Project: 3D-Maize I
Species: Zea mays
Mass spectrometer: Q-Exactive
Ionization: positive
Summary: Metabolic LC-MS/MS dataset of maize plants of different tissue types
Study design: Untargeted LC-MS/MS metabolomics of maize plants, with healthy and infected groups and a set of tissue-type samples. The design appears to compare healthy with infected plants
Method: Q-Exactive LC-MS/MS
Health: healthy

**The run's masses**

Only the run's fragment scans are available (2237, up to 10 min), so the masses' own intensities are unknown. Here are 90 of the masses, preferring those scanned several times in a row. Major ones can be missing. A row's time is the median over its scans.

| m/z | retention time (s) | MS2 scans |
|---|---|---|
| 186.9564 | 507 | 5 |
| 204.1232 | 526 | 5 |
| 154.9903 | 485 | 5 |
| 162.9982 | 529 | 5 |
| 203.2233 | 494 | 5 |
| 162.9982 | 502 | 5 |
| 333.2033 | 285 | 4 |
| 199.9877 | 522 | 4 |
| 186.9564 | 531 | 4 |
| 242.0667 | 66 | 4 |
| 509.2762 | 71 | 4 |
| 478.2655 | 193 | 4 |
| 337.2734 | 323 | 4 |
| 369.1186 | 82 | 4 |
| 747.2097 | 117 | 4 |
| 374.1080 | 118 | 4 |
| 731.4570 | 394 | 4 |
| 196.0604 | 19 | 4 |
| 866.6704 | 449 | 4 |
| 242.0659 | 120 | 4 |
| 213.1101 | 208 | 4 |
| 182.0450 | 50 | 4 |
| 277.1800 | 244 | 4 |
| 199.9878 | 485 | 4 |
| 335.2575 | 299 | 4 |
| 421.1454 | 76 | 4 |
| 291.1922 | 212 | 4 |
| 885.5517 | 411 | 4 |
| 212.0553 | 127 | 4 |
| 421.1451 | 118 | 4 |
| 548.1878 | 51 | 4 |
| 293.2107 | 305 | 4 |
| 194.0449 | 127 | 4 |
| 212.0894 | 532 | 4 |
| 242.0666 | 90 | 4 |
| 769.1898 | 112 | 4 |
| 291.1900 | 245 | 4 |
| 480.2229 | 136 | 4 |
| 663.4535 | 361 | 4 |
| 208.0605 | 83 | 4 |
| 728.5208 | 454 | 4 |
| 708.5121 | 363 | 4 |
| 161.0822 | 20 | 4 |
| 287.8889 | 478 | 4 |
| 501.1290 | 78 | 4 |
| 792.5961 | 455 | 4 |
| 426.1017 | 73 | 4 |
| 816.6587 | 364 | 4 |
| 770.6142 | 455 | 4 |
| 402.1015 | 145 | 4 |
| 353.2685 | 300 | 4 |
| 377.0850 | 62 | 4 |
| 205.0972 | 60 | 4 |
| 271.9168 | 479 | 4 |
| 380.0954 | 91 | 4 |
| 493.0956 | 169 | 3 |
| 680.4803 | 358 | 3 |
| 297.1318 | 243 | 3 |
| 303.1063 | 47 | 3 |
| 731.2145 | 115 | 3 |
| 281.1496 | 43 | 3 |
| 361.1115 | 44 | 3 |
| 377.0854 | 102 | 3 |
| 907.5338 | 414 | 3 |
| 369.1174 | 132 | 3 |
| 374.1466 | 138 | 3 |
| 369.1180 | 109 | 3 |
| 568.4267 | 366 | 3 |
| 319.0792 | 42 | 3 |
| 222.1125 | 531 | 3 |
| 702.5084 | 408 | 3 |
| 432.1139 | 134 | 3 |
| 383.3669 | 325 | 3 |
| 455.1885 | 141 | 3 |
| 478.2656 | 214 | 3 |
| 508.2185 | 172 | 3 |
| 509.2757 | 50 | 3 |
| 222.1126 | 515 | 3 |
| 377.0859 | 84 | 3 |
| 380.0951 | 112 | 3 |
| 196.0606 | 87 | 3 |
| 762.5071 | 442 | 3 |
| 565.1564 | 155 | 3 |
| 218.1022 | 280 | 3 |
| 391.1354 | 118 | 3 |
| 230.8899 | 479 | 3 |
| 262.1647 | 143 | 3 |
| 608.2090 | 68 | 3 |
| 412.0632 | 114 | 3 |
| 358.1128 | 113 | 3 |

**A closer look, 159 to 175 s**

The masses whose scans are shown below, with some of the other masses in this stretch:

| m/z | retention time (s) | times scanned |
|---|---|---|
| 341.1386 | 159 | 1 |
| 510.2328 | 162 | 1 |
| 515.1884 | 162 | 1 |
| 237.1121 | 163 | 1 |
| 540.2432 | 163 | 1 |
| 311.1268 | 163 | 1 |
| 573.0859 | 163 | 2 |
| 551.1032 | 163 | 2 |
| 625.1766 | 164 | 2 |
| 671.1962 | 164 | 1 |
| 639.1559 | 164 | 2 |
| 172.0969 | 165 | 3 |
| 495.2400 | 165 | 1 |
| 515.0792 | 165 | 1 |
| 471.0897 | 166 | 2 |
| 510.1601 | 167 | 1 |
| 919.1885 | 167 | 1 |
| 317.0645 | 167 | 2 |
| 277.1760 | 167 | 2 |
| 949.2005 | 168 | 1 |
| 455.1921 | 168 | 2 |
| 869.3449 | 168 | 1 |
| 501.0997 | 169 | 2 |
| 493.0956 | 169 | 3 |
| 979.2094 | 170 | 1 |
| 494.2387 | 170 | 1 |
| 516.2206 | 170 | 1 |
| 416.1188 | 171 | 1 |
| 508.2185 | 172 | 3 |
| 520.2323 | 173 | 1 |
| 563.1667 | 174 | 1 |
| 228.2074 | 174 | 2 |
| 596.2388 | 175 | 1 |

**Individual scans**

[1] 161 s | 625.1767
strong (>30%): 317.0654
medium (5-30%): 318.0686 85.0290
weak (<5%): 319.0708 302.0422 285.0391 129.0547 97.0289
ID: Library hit: isorhamnetin-3-O-rutinoside; C28H32O16; [M+H]+; COc1cc(-c2oc3cc(O)cc(O)c3c(=O)c2OC2OC(COC3OC(C)C(O)C(O)C3O)C(O)C(O)C2O)ccc1O. Ambiguous: Isorhamnetin 3-O-neohesperidoside (COc1cc(-c2oc3cc(O)cc(O)c3c(=O)c2OC2OC(CO)C(O)C(O)C2OC2OC(C)C(O)C(O)C2O)ccc1O) fits too. (Flavonoids).
Assigned peaks:
  85.0290 C4H5O2+
  97.0289 C5H5O2+
  129.0547 C6H9O3+
  317.0654 C16H13O7+

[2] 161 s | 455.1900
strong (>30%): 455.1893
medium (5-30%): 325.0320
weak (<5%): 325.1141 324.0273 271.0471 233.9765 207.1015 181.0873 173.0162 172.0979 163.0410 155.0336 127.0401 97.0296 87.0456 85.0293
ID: Best ion formula, uncertain: C20H32NaO10+. Another ion of the same compound would help confirm this.

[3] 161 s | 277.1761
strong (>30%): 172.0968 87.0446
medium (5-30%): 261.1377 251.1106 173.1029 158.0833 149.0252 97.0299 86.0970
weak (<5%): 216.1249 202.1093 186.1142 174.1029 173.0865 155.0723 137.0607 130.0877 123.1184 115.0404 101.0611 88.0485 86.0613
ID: Best ion formula, uncertain: C12H25N2O5+. Estimated probability 0.90.
Assigned peaks:
  86.0970 C5H12N+
  87.0446 C4H7O2+
  172.0968 C8H14NO3+

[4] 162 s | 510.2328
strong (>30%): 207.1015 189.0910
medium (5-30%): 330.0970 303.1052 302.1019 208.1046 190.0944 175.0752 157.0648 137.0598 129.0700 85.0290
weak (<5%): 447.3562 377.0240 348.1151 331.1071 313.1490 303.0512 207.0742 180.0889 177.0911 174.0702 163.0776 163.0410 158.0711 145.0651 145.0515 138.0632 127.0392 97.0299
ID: Ion formula C25H36NO10+; adduct and structure open. Estimated probability 1.00.
Assigned peaks:
  85.0290 C4H5O2+
  129.0700 C10H9+
  137.0598 C8H9O2+
  157.0648 C11H9O+
  175.0752 C11H11O2+
  189.0910 C12H13O2+
  207.1015 C12H15O3+
  302.1019 C16H16NO5+

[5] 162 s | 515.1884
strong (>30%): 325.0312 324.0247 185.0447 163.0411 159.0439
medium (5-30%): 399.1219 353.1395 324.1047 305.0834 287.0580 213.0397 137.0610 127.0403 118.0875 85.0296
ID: Best ion formula, uncertain: C25H32NaO10+. Estimated probability 0.84.
Chance of each structure for C25H32O10 [M+Na]+:
  0.13 12-palmatoside G, CC12CC(c3ccoc3)OC(=O)C1CCC1(COC3OC(CO)C(O)C(O)C3O)C(=O)C=CCC12
  0.87 other
Assigned peaks:
  137.0610 C8H9O2+
  159.0439 C10H7O2+
  185.0447 C8H9O5+
  213.0397 C9H9O6+
  325.0312 C15H10NaO7+
  353.1395 C21H21O5+

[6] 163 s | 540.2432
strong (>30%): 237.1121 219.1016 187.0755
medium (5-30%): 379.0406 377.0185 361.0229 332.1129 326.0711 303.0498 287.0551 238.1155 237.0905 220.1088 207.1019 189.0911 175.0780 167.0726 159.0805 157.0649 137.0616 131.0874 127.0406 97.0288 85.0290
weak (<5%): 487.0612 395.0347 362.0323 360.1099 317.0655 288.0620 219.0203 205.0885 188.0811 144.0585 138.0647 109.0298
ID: Likely Isolariciresinol 9-O-glucoside, COc1cc(C2c3cc(O)c(OC)cc3CC(COC3OC(CO)C(O)C(O)C3O)C2CO)ccc1O or a close isomer (C26H34O11, [M+NH4]+). Estimated probability 0.82.
Assigned peaks:
  85.0290 C4H5O2+
  97.0288 C5H5O2+
  157.0649 C11H9O+
  159.0805 C11H11O+
  167.0726 C12H9N+•
  187.0755 C12H11O2+
  189.0911 C12H13O2+
  207.1019 C12H15O3+
  219.1016 C13H15O3+
  237.0905 C16H13O2+
  237.1121 C13H17O4+
  287.0551 C15H11O6+
  326.0711 C10H16NO11+
  332.1129 C17H18NO6+

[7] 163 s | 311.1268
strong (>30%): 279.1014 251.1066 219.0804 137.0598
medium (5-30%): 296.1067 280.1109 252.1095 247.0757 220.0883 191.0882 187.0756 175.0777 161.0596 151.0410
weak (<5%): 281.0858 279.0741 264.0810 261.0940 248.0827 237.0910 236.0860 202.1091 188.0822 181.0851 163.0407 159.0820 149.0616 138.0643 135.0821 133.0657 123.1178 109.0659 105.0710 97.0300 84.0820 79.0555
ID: Best ion formula, uncertain: C19H19O4+. This scan alone may not settle the call. Estimated probability 0.80.
Assigned peaks:
  137.0598 C8H9O2+
  161.0596 C10H9O2+
  187.0756 C12H11O2+
  219.0804 C16H11O+
  247.0757 C17H11O2+
  251.1066 C17H15O2+
  279.1014 C18H15O3+
  280.1109 C18H16O3+•

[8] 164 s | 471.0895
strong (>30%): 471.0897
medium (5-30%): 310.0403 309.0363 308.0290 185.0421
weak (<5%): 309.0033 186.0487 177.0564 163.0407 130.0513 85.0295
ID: Likely Kaempferol-3-O-glucoside, O=c1c(OC2OC(CO)C(O)C(O)C2O)c(-c2ccc(O)cc2)oc2cc(O)cc(O)c12 or a close isomer (C21H20O11, [M+Na]+). Estimated probability 0.82. Class: Flavonoids.
Assigned peaks:
  185.0421 C6H10NaO5+
  308.0290 C15H9NaO6+•
  309.0363 C15H10NaO6+
  471.0897 C21H20NaO11+ precursor

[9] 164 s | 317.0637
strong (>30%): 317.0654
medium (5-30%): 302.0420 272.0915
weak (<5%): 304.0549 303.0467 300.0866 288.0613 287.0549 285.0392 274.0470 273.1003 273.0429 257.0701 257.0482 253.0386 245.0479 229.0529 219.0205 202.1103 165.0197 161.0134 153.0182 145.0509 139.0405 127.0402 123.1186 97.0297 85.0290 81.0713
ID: Ion formula C16H13O7+; adduct and structure open. Estimated probability 0.99. Class: Flavonoids.
Assigned peaks:
  85.0290 C4H5O2+
  153.0182 C7H5O4+
  274.0470 C14H10O6+•
  285.0392 C15H9O6+
  287.0549 C15H11O6+
  302.0420 C15H10O7+•
  317.0654 C16H13O7+ precursor

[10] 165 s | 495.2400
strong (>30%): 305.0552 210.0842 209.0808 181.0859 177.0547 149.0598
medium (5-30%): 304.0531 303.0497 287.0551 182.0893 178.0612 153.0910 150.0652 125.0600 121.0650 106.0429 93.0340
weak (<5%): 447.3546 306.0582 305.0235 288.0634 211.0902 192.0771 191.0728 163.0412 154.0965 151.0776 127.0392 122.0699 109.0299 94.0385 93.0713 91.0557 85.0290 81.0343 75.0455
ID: Fragments with one fitting formula: 125.0600 C7H9O2+, 121.0650 C8H9O+, 93.0340 C6H5O+. No formula scored well. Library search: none.

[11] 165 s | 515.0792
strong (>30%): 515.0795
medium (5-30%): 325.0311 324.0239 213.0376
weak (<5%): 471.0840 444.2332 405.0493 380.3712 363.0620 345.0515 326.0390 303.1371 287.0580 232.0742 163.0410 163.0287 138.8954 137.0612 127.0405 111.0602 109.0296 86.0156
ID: C22H20NaO13+; most likely C22H20O13 as [M+Na]+. No structure assigned. Estimated probability 0.97.
Chance of each structure for C22H20O13 [M+Na]+:
  0.04 COC1OC(C(=O)Oc2c(-c3ccc(O)c(O)c3)oc3cc(O)cc(O)c3c2=O)C(O)C(O)C1O (in silico)
  0.03 Methyl quercitin glucuronide, COC(=O)C1OC(Oc2c(-c3ccc(O)c(O)c3)oc3cc(O)cc(O)c3c2=O)C(O)C(O)C1O
  0.03 O=C(O)CC1OC(Oc2c(-c3ccc(O)c(O)c3)oc3cc(O)cc(O)c3c2=O)C(O)C(O)C1O (in silico)
  0.90 other
Assigned peaks:
  213.0376 C7H10NaO6+
  232.0742 C13H12O4+•
  324.0239 C15H9NaO7+•
  325.0311 C15H10NaO7+
  326.0390 C15H11NaO7+•
  515.0795 C22H20NaO13+ precursor

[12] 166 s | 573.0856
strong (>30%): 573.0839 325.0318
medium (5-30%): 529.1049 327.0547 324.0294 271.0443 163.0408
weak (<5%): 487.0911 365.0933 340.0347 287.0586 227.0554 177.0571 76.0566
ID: [M+Na]+ of C24H22O15; a weak lead is Quercetin 3-O-malonylglucoside, O=C(O)CC(=O)OCC1OC(Oc2c(-c3ccc(O)c(O)c3)oc3cc(O)cc(O)c3c2=O)C(O)C(O)C1O or something close to it. Estimated probability 0.53. Class: Flavonoids.
Assigned peaks:
  227.0554 C10H11O6+
  325.0318 C15H10NaO7+
  573.0839 C24H22NaO15+ precursor

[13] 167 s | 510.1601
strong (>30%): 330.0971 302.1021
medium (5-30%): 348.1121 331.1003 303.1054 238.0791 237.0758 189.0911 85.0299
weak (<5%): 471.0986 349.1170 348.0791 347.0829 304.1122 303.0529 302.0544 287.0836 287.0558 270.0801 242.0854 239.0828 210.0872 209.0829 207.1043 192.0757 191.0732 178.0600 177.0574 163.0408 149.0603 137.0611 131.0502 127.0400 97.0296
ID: Best ion formula, uncertain: C23H28NO12+. Estimated probability 0.71.
Assigned peaks:
  189.0911 C12H13O2+
  237.0758 C12H13O5+
  302.1021 C16H16NO5+
  330.0971 C17H16NO6+

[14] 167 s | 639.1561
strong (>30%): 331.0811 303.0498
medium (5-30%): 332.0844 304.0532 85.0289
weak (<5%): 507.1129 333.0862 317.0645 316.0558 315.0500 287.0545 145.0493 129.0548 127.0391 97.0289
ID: Best ion formula, uncertain: C28H31O17+. Estimated probability 0.83.
Assigned peaks:
  85.0289 C4H5O2+
  127.0391 C6H7O3+
  303.0498 C15H11O7+
  331.0811 C17H15O7+

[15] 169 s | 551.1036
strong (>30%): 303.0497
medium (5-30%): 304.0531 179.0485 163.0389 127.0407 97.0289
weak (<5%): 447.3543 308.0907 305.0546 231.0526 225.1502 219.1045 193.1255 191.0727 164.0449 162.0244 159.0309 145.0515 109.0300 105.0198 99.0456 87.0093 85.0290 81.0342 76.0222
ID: Elutes with scan 12, and together they fit one molecule, C24H22O15, as [M+Na]+ there and [M+H]+ here. Formula C24H22O15, ion [M+H]+. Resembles Quercetin 3-O-malonylglucoside (O=C(O)CC(=O)OCC1OC(Oc2c(-c3ccc(O)c(O)c3)oc3cc(O)cc(O)c3c2=O)C(O)C(O)C1O) but not peak for peak; possibly an isomer. Class: Flavonoids.
Assigned peaks:
  81.0342 C5H5O+
  85.0290 C4H5O2+
  97.0289 C5H5O2+
  303.0497 C15H11O7+

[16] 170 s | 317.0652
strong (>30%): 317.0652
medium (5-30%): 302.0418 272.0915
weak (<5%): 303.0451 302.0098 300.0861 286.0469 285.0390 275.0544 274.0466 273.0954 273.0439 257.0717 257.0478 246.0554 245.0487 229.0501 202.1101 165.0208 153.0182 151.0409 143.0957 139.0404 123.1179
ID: Ion formula C16H13O7+; adduct and structure open. Estimated probability 0.99. Class: Flavonoids.
Assigned peaks:
  153.0182 C7H5O4+
  229.0501 C13H9O4+
  274.0466 C14H10O6+•
  275.0544 C14H11O6+
  285.0390 C15H9O6+
  302.0418 C15H10O7+•
  317.0652 C16H13O7+ precursor

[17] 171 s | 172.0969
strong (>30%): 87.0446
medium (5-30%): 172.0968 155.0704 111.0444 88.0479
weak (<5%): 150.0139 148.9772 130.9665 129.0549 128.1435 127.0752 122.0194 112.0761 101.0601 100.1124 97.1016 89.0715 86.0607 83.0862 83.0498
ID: Ion formula C8H14NO3+; adduct and structure open. Estimated probability 0.99.
Assigned peaks:
  87.0446 C4H7O2+
  100.1124 C6H14N+
  101.0601 C5H9O2+
  111.0444 C6H7O2+
  129.0549 C6H9O3+
  155.0704 C8H11O3+
  172.0968 C8H14NO3+ precursor

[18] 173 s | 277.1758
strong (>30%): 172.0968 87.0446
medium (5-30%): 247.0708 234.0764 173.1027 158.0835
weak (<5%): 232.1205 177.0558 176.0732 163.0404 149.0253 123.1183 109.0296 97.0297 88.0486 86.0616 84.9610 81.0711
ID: Best ion formula, uncertain: C12H25N2O5+. Estimated probability 0.90.
Assigned peaks:
  87.0446 C4H7O2+
  172.0968 C8H14NO3+

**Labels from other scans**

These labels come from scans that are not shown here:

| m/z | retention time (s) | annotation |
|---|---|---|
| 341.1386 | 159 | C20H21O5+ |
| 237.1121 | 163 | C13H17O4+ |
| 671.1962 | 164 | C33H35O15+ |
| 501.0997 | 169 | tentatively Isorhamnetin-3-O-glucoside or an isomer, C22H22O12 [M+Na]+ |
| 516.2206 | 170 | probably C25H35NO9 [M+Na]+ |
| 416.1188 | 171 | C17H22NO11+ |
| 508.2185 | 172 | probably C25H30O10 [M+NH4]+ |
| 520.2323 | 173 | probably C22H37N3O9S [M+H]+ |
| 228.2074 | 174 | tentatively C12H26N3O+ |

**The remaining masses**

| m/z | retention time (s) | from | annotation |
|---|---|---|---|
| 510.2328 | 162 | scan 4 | C25H36NO10+ |
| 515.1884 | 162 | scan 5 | tentatively C25H32NaO10+ |
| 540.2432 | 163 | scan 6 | likely Isolariciresinol 9-O-glucoside or an isomer, C26H34O11 [M+NH4]+ |
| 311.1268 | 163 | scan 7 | tentatively C19H19O4+ |
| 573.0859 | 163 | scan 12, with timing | probably [M+Na]+ of the molecule that gives 551.1032 (tentatively Quercetin 3-O-malonylglucoside or an isomer) |
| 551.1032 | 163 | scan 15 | tentatively Quercetin 3-O-malonylglucoside or an isomer, C24H22O15 [M+H]+ |
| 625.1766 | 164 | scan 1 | putatively isorhamnetin-3-O-rutinoside or an isomer, C28H32O16 [M+H]+ |
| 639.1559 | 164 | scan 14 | tentatively C28H31O17+ |
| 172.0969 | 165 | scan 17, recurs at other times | C8H14NO3+ (perhaps background, or a peak's tail) |
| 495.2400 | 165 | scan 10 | unlabelled |
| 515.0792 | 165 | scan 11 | probably C22H20O13 [M+Na]+ |
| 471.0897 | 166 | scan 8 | likely Kaempferol-3-O-glucoside or an isomer, C21H20O11 [M+Na]+ |
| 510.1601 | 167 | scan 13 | tentatively C23H28NO12+ |
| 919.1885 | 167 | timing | probably [2M+Na]+ of the molecule that gives 471.0897 (likely Kaempferol-3-O-glucoside or an isomer) |
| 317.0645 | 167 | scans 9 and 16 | C16H13O7+ |
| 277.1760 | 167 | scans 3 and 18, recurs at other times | tentatively C12H25N2O5+ (perhaps background, or a peak's tail) |
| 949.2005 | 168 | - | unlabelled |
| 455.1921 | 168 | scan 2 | tentatively C20H32NaO10+ |
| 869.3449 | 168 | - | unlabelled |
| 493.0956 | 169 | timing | probably [M+H]+ of the molecule that gives 515.0792 (C22H20O13) |
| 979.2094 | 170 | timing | probably [2M+Na]+ of the molecule that gives 501.0997 (tentatively Isorhamnetin-3-O-glucoside or an isomer) |
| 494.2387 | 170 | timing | probably [M+H]+ of the molecule that gives 516.2206 (C25H35NO9) |
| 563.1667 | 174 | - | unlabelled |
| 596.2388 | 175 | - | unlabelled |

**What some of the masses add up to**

- At 163 s, 2 masses probably come from one molecule, tentatively Quercetin 3-O-malonylglucoside or an isomer (C24H22O15): 551.1032 [M+H]+ and 573.0859 [M+Na]+.
- At 165 s, 2 masses probably come from one molecule, C22H20O13: 515.0792 [M+Na]+ and 493.0956 [M+H]+.
- At 166 s, 2 masses probably come from one molecule, likely Kaempferol-3-O-glucoside or an isomer (C21H20O11): 471.0897 [M+Na]+ and 919.1885 [2M+Na]+.
- At 169 s, 2 masses probably come from one molecule, tentatively Isorhamnetin-3-O-glucoside or an isomer (C22H22O12): 501.0997 [M+Na]+ and 979.2094 [2M+Na]+.
- At 170 s, 2 masses probably come from one molecule, C25H35NO9: 516.2206 [M+Na]+ and 494.2387 [M+H]+.